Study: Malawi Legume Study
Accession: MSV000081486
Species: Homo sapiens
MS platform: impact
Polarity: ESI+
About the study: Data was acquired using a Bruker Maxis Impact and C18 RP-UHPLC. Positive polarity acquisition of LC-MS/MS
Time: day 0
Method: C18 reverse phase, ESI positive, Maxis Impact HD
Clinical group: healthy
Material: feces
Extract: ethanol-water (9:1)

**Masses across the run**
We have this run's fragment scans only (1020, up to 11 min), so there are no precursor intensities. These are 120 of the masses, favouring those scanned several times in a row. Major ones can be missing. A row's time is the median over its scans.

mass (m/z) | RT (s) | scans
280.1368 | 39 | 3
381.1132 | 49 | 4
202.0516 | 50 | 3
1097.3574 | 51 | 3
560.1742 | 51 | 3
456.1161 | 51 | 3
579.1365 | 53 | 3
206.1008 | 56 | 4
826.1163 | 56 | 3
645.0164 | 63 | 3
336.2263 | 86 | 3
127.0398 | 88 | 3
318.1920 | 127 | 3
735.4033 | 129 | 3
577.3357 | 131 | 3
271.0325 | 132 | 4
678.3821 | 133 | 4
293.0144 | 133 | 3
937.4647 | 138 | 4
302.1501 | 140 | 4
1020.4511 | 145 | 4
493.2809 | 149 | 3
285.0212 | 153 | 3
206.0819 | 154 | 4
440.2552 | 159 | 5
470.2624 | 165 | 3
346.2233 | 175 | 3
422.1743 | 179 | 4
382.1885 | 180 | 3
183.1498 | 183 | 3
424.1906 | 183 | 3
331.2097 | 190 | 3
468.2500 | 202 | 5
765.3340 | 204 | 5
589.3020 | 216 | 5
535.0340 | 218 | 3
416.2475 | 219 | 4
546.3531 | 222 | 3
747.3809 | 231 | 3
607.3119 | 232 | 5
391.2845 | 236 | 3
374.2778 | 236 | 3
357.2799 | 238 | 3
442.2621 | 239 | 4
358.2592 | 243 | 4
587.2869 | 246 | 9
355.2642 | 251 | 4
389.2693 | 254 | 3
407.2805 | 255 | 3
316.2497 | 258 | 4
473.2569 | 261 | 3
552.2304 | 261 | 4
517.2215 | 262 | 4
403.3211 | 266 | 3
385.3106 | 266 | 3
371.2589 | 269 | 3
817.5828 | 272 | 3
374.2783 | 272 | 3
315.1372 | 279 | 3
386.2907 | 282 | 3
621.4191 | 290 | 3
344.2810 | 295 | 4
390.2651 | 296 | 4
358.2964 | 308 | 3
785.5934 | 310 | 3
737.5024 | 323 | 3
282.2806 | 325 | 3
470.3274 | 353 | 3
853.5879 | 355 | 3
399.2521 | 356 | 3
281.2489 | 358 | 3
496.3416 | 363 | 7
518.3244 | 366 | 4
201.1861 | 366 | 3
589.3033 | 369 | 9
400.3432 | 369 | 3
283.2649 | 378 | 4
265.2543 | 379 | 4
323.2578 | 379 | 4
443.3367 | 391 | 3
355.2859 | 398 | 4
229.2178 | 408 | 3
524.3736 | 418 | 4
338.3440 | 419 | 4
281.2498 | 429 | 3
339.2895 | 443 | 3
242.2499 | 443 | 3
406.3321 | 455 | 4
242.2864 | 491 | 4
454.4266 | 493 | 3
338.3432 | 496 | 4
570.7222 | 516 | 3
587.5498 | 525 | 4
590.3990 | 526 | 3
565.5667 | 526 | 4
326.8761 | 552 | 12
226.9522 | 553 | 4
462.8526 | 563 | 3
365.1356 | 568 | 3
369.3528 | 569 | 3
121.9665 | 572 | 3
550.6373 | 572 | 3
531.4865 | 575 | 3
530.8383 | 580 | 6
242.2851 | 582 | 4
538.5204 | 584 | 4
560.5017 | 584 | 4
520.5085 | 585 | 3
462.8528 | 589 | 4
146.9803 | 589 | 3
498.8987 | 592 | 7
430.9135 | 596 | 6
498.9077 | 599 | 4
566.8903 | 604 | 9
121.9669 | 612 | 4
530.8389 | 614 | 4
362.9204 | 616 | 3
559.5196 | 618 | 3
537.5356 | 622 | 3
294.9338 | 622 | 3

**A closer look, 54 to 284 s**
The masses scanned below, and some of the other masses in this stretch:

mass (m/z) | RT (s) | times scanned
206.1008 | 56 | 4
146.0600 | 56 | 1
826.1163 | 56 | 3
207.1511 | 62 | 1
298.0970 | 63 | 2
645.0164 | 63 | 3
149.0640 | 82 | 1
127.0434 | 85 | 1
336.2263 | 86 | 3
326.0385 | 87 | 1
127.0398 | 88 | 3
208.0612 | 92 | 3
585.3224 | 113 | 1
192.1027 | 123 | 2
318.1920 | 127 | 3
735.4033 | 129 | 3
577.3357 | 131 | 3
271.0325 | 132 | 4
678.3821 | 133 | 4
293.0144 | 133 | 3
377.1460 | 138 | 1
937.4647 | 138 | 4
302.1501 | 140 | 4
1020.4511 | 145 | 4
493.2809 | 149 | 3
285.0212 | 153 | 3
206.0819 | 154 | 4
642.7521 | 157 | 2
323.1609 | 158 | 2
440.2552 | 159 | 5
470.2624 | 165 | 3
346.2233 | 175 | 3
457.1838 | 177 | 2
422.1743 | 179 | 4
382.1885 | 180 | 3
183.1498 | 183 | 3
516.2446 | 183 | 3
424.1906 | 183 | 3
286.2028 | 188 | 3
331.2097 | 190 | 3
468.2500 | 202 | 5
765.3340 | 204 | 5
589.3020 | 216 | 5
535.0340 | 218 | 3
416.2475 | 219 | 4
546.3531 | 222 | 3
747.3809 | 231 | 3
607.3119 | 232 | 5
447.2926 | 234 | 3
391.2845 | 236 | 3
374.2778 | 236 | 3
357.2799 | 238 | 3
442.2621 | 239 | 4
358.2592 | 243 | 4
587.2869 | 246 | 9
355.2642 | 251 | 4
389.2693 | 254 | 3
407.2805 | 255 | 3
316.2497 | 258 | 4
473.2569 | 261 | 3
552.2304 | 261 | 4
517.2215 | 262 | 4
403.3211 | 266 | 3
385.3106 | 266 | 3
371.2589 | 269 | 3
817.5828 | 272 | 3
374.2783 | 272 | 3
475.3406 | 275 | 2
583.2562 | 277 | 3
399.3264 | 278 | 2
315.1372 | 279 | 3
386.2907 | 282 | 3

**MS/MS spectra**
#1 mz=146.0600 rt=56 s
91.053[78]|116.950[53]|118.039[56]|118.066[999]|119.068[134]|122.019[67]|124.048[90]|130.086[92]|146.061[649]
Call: Ion formula probably C9H8NO+. A better scan would help confirm this. (p = 0.84).
Fragment ions: 91.053: C7H7+ | 118.066: C8H8N+ | 146.061: precursor

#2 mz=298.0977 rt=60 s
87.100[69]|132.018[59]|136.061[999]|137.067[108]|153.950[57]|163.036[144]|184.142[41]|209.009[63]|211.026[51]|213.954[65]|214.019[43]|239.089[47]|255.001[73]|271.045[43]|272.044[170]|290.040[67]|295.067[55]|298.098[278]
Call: Ion C11H16N5O3S+, likely [M+H]+ of C11H15N5O3S; structure open. A better scan would help confirm this. (p = 0.77).
Fragment ions: 136.061: C5H6N5+ | 298.098: precursor
Structure candidates for C11H15N5O3S [M+H]+, most likely first: 5'-methylthioadenosine, CSCC1OC(n2cnc3c(N)ncnc32)C(O)C1O (21%) | CSC1C(O)C(CO)OC1n1cnc2c(N)ncnc21 (6%) | none of these (73%)

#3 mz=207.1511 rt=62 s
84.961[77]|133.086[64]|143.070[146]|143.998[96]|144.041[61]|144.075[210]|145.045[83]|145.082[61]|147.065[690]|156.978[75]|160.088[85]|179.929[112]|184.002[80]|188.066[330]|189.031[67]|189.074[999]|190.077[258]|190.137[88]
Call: The ion is C12H19N2O+. A better scan would help confirm this. Some main peaks are unassigned, so the spectrum may be mixed.

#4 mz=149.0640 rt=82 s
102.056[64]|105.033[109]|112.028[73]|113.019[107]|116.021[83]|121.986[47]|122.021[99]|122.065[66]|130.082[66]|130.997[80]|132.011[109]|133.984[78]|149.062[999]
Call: Ion formula probably C6H13O2S+. A better scan would help confirm this.

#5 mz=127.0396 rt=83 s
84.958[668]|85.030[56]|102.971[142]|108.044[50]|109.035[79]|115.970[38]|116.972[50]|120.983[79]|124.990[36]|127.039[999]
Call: Ion formula probably C6H7O3+.

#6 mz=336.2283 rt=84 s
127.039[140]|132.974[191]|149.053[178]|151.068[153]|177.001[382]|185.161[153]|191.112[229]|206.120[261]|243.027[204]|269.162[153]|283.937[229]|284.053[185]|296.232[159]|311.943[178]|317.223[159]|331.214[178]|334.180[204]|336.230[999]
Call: The ion is C18H30N3O3+. A better scan would help confirm this. Some main peaks are unassigned, so the spectrum may be mixed.

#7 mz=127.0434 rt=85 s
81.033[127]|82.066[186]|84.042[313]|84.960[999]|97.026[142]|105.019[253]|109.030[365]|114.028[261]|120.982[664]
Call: No annotation.

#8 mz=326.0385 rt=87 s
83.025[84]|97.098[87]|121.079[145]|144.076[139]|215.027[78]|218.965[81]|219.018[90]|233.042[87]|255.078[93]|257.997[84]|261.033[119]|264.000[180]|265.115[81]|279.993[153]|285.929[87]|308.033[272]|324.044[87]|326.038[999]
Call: Ion formula probably C11H12N5O3S2+.

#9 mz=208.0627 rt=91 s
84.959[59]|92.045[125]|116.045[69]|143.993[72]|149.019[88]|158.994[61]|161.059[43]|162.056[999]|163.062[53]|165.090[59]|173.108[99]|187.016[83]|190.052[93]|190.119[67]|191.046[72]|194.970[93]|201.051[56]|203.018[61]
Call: The ion is C7H14NO4S+. A better scan would help confirm this.

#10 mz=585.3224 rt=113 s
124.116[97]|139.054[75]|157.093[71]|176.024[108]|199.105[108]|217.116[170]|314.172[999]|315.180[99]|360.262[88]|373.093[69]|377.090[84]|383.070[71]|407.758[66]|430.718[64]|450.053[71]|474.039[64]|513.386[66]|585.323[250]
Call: Ion C26H45N6O9+, likely [M+H]+ of C26H44N6O9; structure open. (p = 0.87). Class: Polypeptides. A better scan would help confirm this.
Fragment ions: 139.054: C11H7+ | 199.105: C4H15N4O5+ | 314.172: C14H24N3O5+ | 360.262: C16H34N5O4+ | 585.323: precursor
Structure candidates for C26H44N6O9 [M+H]+, most likely first: CC(N)C(=O)NC(C(=O)NC(C(=O)N1CCCC1C(=O)N1CCCC1C(=O)NC(C(=O)O)C(C)O)C(C)O)C(C)C (in silico) (12%) | none of these (88%)

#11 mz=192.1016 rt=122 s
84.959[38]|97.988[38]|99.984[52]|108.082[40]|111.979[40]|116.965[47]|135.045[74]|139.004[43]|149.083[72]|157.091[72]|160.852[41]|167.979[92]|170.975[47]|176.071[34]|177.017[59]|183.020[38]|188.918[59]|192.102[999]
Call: Ion formula probably C11H14NO2+. A better scan would help confirm this.

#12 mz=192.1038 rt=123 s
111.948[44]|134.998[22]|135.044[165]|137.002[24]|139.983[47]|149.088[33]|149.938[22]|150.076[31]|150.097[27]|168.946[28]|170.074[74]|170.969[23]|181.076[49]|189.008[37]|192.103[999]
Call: Ion formula probably C11H14NO2+. A better scan would help confirm this.

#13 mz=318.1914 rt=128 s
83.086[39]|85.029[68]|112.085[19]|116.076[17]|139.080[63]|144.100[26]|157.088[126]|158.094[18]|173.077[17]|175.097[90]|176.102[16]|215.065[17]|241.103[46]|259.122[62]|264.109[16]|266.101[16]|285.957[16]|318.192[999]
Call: A weak lead: CAR 8:1;O2, C15H27NO6, [M+H]+.

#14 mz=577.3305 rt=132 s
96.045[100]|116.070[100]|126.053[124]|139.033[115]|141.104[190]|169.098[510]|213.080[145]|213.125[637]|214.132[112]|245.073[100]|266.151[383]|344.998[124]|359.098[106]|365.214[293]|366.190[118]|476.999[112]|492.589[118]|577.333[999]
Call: Ion formula probably C28H45N6O7+. A better scan would help confirm this. (p = 0.62).
Fragment ions: 96.045: C5H6NO+ | 116.070: C5H10NO2+ | 169.098: C8H13N2O2+ | 213.125: C10H17N2O3+ | 266.151: C13H20N3O3+ | 366.190: C19H28NO6+ | 577.333: precursor
Structure candidates for C28H44N6O7 [M+H]+, most likely first: CC(N)C(=O)N1CCCC1C(=O)N1CCCC1C(=O)NC(C(=O)N1CCCC1C(=O)N1CCCC1C(=O)O)C(C)C (in silico) (10%) | none of these (90%)

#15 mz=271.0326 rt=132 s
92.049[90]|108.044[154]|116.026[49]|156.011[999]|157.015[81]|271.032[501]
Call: [M+H]+ of sulfamethizole (C9H10N4O2S2); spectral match. c1(NS(=O)(=O)c2ccc(N)cc2)nnc(C)s1.
Fragment ions: 92.049: C6H6N+ | 108.044: C6H6NO+ | 156.011: C6H6NO2S+ | 271.032: precursor

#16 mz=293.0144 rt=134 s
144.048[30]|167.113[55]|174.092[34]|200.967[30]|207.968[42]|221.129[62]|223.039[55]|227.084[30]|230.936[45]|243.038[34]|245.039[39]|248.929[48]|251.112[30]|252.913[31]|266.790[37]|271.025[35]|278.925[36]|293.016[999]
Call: Elutes with scan 15, and the two masses fit one molecule, C9H10N4O2S2, as [M+H]+ there and [M+Na]+ here. That would make the ion C9H10N4NaO2S2+.

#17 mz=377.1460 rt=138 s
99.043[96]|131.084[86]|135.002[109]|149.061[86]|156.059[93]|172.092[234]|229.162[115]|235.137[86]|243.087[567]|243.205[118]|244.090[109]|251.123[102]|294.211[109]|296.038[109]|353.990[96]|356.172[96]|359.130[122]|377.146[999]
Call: Tentatively Riboflavin, Cc1cc2nc3c(=O)[nH]c(=O)nc-3n(CC(O)C(O)C(O)CO)c2cc1C (C17H20N4O6, [M+H]+).

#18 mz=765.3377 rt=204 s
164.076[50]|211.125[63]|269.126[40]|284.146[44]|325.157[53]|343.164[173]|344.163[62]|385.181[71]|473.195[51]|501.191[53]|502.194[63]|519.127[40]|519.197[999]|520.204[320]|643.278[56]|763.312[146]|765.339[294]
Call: Ion formula probably C42H50N2NaO10+. (p = 0.58).
Fragment ions: 211.125: C14H15N2+ | 269.126: C14H18N2NaO2+ | 765.339: precursor
Structure candidates for C42H50N2O10 [M+Na]+, most likely first: COc1ccc2c(ccn2CCCNC(=O)CC(c2cc(OC)c(OC)c(OC)c2)c2c(O)cc3c(c2O)C(=O)OC(C)CCCC(=O)CCCC=C3)c1 (23%) | COc1ccc2[nH]cc(CCCNC(=O)CC(c3cc(OC)c(OC)c(OC)c3)c3c(O)cc4c(c3O)C(=O)OC(C)CCCC(=O)CCCC=C4)c2c1 (in silico) (4%) | none of these (73%)

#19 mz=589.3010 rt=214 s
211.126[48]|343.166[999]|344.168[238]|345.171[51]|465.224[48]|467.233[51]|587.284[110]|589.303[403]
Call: Tentatively C=CC1=C(C)C(CC2=NC(=Cc3[nH]c(CC4NC(=O)C(C)=C4CC)c(C)c3CCC(=O)O)C(CCC(=O)O)=C2C)NC1=O (C33H40N4O6, [M+H]+). (p = 0.58).
Fragment ions: 343.166: C19H23N2O4+ | 465.224: C28H33O6+ | 589.303: precursor
Structure candidates for C33H40N4O6 [M+H]+, most likely first: C=CC1=C(C)C(CC2=NC(=Cc3[nH]c(CC4NC(=O)C(C)=C4CC)c(C)c3CCC(=O)O)C(CCC(=O)O)=C2C)NC1=O (58%) | none of these (42%)

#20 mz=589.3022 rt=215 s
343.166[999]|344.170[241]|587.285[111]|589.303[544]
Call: Tentatively C=CC1=C(C)C(CC2=NC(=Cc3[nH]c(CC4NC(=O)C(C)=C4CC)c(C)c3CCC(=O)O)C(CCC(=O)O)=C2C)NC1=O (C33H40N4O6, [M+H]+). (p = 0.59).
Fragment ions: 343.166: C19H23N2O4+ | 589.303: precursor
Structure candidates for C33H40N4O6 [M+H]+, most likely first: C=CC1=C(C)C(CC2=NC(=Cc3[nH]c(CC4NC(=O)C(C)=C4CC)c(C)c3CCC(=O)O)C(CCC(=O)O)=C2C)NC1=O (59%) | none of these (41%)

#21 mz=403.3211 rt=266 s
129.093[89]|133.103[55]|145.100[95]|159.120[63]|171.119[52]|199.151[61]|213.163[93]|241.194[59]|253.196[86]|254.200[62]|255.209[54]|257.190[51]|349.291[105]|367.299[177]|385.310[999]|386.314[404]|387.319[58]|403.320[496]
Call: [M+H-2H2O]+ of C26H46O5; a weak lead is CC(CCC(O)CCO)C1CCC2C3C(O)CC4CC(O)CCC4(C)C3CC(O)C12C or something close to it. (p = 0.65).
Fragment ions: 145.100: C11H13+ | 213.163: C16H21+ | 241.194: C18H25+ | 257.190: C18H25O+ | 349.291: C26H37+ | 367.299: C26H39O+ | 385.310: C26H41O2+ | 403.320: precursor

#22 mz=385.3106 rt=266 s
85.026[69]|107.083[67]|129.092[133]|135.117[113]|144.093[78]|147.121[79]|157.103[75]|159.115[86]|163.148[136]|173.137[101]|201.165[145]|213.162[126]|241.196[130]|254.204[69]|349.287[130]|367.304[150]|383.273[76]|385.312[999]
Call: Ion formula probably C26H41O2+. (p = 0.88).
Fragment ions: 129.092: C7H13O2+ | 135.117: C10H15+ | 163.148: C12H19+ | 201.165: C15H21+ | 213.162: C16H21+ | 241.196: C18H25+ | 349.287: C26H37+ | 385.312: precursor
Structure candidates for C26H40O2 [M+H]+, most likely first: CC(=O)C=CCC(C)C1CCC2C3CC=C4CC(O)CCC4(C)C3CCC12C (7%) | CC(=O)CCCC(C)C1CCC2C3=CC=C4CC(O)CCC4(C)C3CCC21C (6%) | C=CC(=O)CCC(C)C1CCC2C3CC=C4CC(O)CCC4(C)C3CCC12C (3%) | none of these (84%)

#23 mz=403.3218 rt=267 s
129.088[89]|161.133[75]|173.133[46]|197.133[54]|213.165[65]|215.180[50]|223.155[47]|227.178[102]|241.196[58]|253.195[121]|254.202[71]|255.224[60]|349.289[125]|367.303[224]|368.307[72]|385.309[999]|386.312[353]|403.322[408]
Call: [M+H-2H2O]+ of C26H46O5; a weak lead is CC(CCC(O)CCO)C1CCC2C3C(O)CC4CC(O)CCC4(C)C3CC(O)C12C or something close to it. (p = 0.62). Class: Steroids and steroid derivatives.
Fragment ions: 161.133: C12H17+ | 173.133: C13H17+ | 197.133: C15H17+ | 213.165: C16H21+ | 215.180: C16H23+ | 241.196: C18H25+ | 349.289: C26H37+ | 385.309: C26H41O2+ | 403.322: precursor

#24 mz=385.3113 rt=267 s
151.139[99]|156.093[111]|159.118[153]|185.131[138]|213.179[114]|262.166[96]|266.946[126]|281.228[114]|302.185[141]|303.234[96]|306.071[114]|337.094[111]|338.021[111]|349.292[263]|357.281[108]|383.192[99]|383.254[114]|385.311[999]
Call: Ion formula probably C26H41O2+. A better scan would help confirm this.

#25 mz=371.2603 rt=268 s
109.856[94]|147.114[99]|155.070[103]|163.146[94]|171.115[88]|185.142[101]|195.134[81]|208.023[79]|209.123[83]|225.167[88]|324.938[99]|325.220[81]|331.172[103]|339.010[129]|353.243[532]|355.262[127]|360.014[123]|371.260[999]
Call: The ion is C24H35O3+. A better scan would help confirm this.

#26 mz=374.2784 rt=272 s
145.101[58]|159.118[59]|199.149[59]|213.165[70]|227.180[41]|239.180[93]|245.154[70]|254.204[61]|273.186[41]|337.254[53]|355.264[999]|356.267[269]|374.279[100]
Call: Formula candidates: C22H36N3O2+, score 0.76. If right, neutral C22H35N3O2, [M+H]+. Under C22H36N3O2+: peaks explained: 273.186 C18H25O2+, 245.154 C16H21O2+, 239.180 C18H23+, 227.180 C17H23+, 213.165 C16H21+, 199.149 C15H19+, 159.118 C12H15+, 145.101 C11H13+.

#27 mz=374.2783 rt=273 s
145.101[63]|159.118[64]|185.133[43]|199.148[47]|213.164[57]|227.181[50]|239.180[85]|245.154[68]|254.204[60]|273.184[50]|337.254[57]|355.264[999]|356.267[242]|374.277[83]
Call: Formula candidates: C22H36N3O2+, score 0.71. If right, neutral C22H35N3O2, [M+H]+. Under C22H36N3O2+: assigned ions: 273.184 C18H25O2+, 245.154 C16H21O2+, 239.180 C18H23+, 227.181 C17H23+, 213.164 C16H21+, 199.148 C15H19+, 185.133 C14H17+, 159.118 C12H15+, 145.101 C11H13+.

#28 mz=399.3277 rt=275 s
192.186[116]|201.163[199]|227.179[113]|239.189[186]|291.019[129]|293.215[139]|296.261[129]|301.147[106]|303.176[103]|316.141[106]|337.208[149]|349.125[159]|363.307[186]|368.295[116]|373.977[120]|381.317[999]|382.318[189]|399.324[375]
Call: Ion formula probably C27H43O2+.

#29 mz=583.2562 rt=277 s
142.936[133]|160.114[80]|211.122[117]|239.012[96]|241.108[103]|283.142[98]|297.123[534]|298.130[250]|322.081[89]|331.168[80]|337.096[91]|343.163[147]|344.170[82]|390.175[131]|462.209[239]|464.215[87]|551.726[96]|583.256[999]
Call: Ion C33H35N4O6+, likely [M+H]+ of C33H34N4O6; structure open. A better scan would help confirm this. (p = 0.75).
Fragment ions: 211.122: C14H15N2+ | 297.123: C17H17N2O3+ | 298.130: C14H20NO6+ | 322.081: C17H12N3O4+ | 337.096: C22H13N2O2+ | 462.209: C31H28NO3+ | 464.215: C26H30N3O5+

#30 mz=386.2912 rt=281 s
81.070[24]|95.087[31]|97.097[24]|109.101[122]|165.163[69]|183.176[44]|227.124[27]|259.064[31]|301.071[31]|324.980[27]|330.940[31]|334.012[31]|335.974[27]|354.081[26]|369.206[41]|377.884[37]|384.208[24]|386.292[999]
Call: Ion formula probably C21H40NO5+.

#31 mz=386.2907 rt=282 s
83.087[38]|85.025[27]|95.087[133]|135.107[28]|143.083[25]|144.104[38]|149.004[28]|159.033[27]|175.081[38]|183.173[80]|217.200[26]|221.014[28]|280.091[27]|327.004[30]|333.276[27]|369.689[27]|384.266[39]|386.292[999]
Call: Ion formula probably C21H40NO5+.

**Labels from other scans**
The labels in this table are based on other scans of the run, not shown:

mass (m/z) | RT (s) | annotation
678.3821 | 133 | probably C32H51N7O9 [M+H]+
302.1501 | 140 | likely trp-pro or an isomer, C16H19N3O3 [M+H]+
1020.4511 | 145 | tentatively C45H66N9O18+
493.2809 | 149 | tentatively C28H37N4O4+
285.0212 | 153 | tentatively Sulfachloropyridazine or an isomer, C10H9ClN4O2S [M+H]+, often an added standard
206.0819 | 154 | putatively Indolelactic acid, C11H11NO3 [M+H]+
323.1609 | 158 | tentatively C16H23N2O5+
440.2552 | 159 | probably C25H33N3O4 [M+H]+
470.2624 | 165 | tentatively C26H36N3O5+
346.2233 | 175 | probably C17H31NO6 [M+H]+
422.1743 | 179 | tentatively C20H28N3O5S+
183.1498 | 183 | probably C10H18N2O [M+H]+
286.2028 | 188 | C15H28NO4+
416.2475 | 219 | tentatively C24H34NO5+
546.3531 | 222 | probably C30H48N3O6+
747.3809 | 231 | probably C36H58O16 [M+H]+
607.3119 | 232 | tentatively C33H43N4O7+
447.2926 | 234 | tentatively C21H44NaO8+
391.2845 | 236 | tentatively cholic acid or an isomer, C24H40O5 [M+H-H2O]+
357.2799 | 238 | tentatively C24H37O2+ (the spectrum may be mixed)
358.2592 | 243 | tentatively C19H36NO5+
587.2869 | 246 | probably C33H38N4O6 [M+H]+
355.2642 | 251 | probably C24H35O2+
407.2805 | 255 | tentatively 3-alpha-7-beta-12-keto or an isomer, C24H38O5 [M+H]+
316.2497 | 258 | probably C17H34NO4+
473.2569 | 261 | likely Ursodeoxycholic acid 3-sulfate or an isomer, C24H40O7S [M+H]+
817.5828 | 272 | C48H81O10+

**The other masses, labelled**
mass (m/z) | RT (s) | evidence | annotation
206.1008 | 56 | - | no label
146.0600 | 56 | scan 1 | tentatively C9H8NO+
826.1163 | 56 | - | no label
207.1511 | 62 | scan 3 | probably C12H19N2O+ (the spectrum may be mixed)
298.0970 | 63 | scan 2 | probably C11H15N5O3S [M+H]+
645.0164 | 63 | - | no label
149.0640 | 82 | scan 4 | tentatively C6H13O2S+
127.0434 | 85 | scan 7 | no label
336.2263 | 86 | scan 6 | probably C18H30N3O3+ (the spectrum may be mixed)
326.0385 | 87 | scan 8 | tentatively C11H12N5O3S2+
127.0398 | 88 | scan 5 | tentatively C6H7O3+
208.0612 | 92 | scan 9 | probably C7H14NO4S+
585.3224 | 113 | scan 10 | probably C26H44N6O9 [M+H]+
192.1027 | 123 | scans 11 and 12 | tentatively C11H14NO2+
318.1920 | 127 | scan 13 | tentatively CAR 8:1;O2, C15H27NO6 [M+H]+
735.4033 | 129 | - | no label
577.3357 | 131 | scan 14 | tentatively C28H45N6O7+
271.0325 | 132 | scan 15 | putatively sulfamethizole, C9H10N4O2S2 [M+H]+, often an added standard
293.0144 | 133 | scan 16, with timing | probably [M+Na]+ of the molecule that gives 271.0325 (putatively sulfamethizole), often an added standard
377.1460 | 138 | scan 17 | tentatively Riboflavin, C17H20N4O6 [M+H]+
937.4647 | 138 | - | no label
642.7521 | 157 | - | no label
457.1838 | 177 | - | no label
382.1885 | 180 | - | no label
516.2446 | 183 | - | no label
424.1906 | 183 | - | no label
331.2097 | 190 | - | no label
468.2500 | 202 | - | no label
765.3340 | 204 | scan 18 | tentatively C42H50N2NaO10+
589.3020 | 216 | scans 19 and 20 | tentatively C=CC1=C(C)C(CC2=NC(=Cc3[nH]c(CC4NC(=O)C(C)=C4CC)c(C)c3CCC(=O)O)C(CCC(=O)O)=C2C)NC1=O, C33H40N4O6 [M+H]+
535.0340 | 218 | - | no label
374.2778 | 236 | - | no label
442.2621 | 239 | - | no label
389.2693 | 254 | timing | probably [M+H-H2O]+ of the molecule that gives 407.2805 (tentatively 3-alpha-7-beta-12-keto or an isomer)
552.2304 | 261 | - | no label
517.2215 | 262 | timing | probably [M+2Na-H]+ of the molecule that gives 473.2569 (likely Ursodeoxycholic acid 3-sulfate or an isomer)
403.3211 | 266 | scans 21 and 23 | tentatively CC(CCC(O)CCO)C1CCC2C3C(O)CC4CC(O)CCC4(C)C3CC(O)C12C or an isomer, C26H46O5 [M+H-2H2O]+
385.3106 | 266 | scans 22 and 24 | tentatively C26H41O2+
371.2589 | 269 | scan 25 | probably C24H35O3+
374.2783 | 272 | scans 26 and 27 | no label
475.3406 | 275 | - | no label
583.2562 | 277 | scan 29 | probably C33H34N4O6 [M+H]+
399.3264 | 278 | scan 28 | tentatively C27H43O2+
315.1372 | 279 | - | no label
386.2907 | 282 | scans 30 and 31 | tentatively C21H40NO5+

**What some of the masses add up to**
- At 132 s, 2 masses probably come from one molecule, putatively sulfamethizole (C9H10N4O2S2), often an added standard: 271.0325 [M+H]+ and 293.0144 [M+Na]+.
- At 255 s, 2 masses probably come from one molecule, tentatively 3-alpha-7-beta-12-keto or an isomer (C24H38O5): 407.2805 [M+H]+ and 389.2693 [M+H-H2O]+.
- At 261 s, 2 masses probably come from one molecule, likely Ursodeoxycholic acid 3-sulfate or an isomer (C24H40O7S): 473.2569 [M+H]+ and 517.2215 [M+2Na-H]+.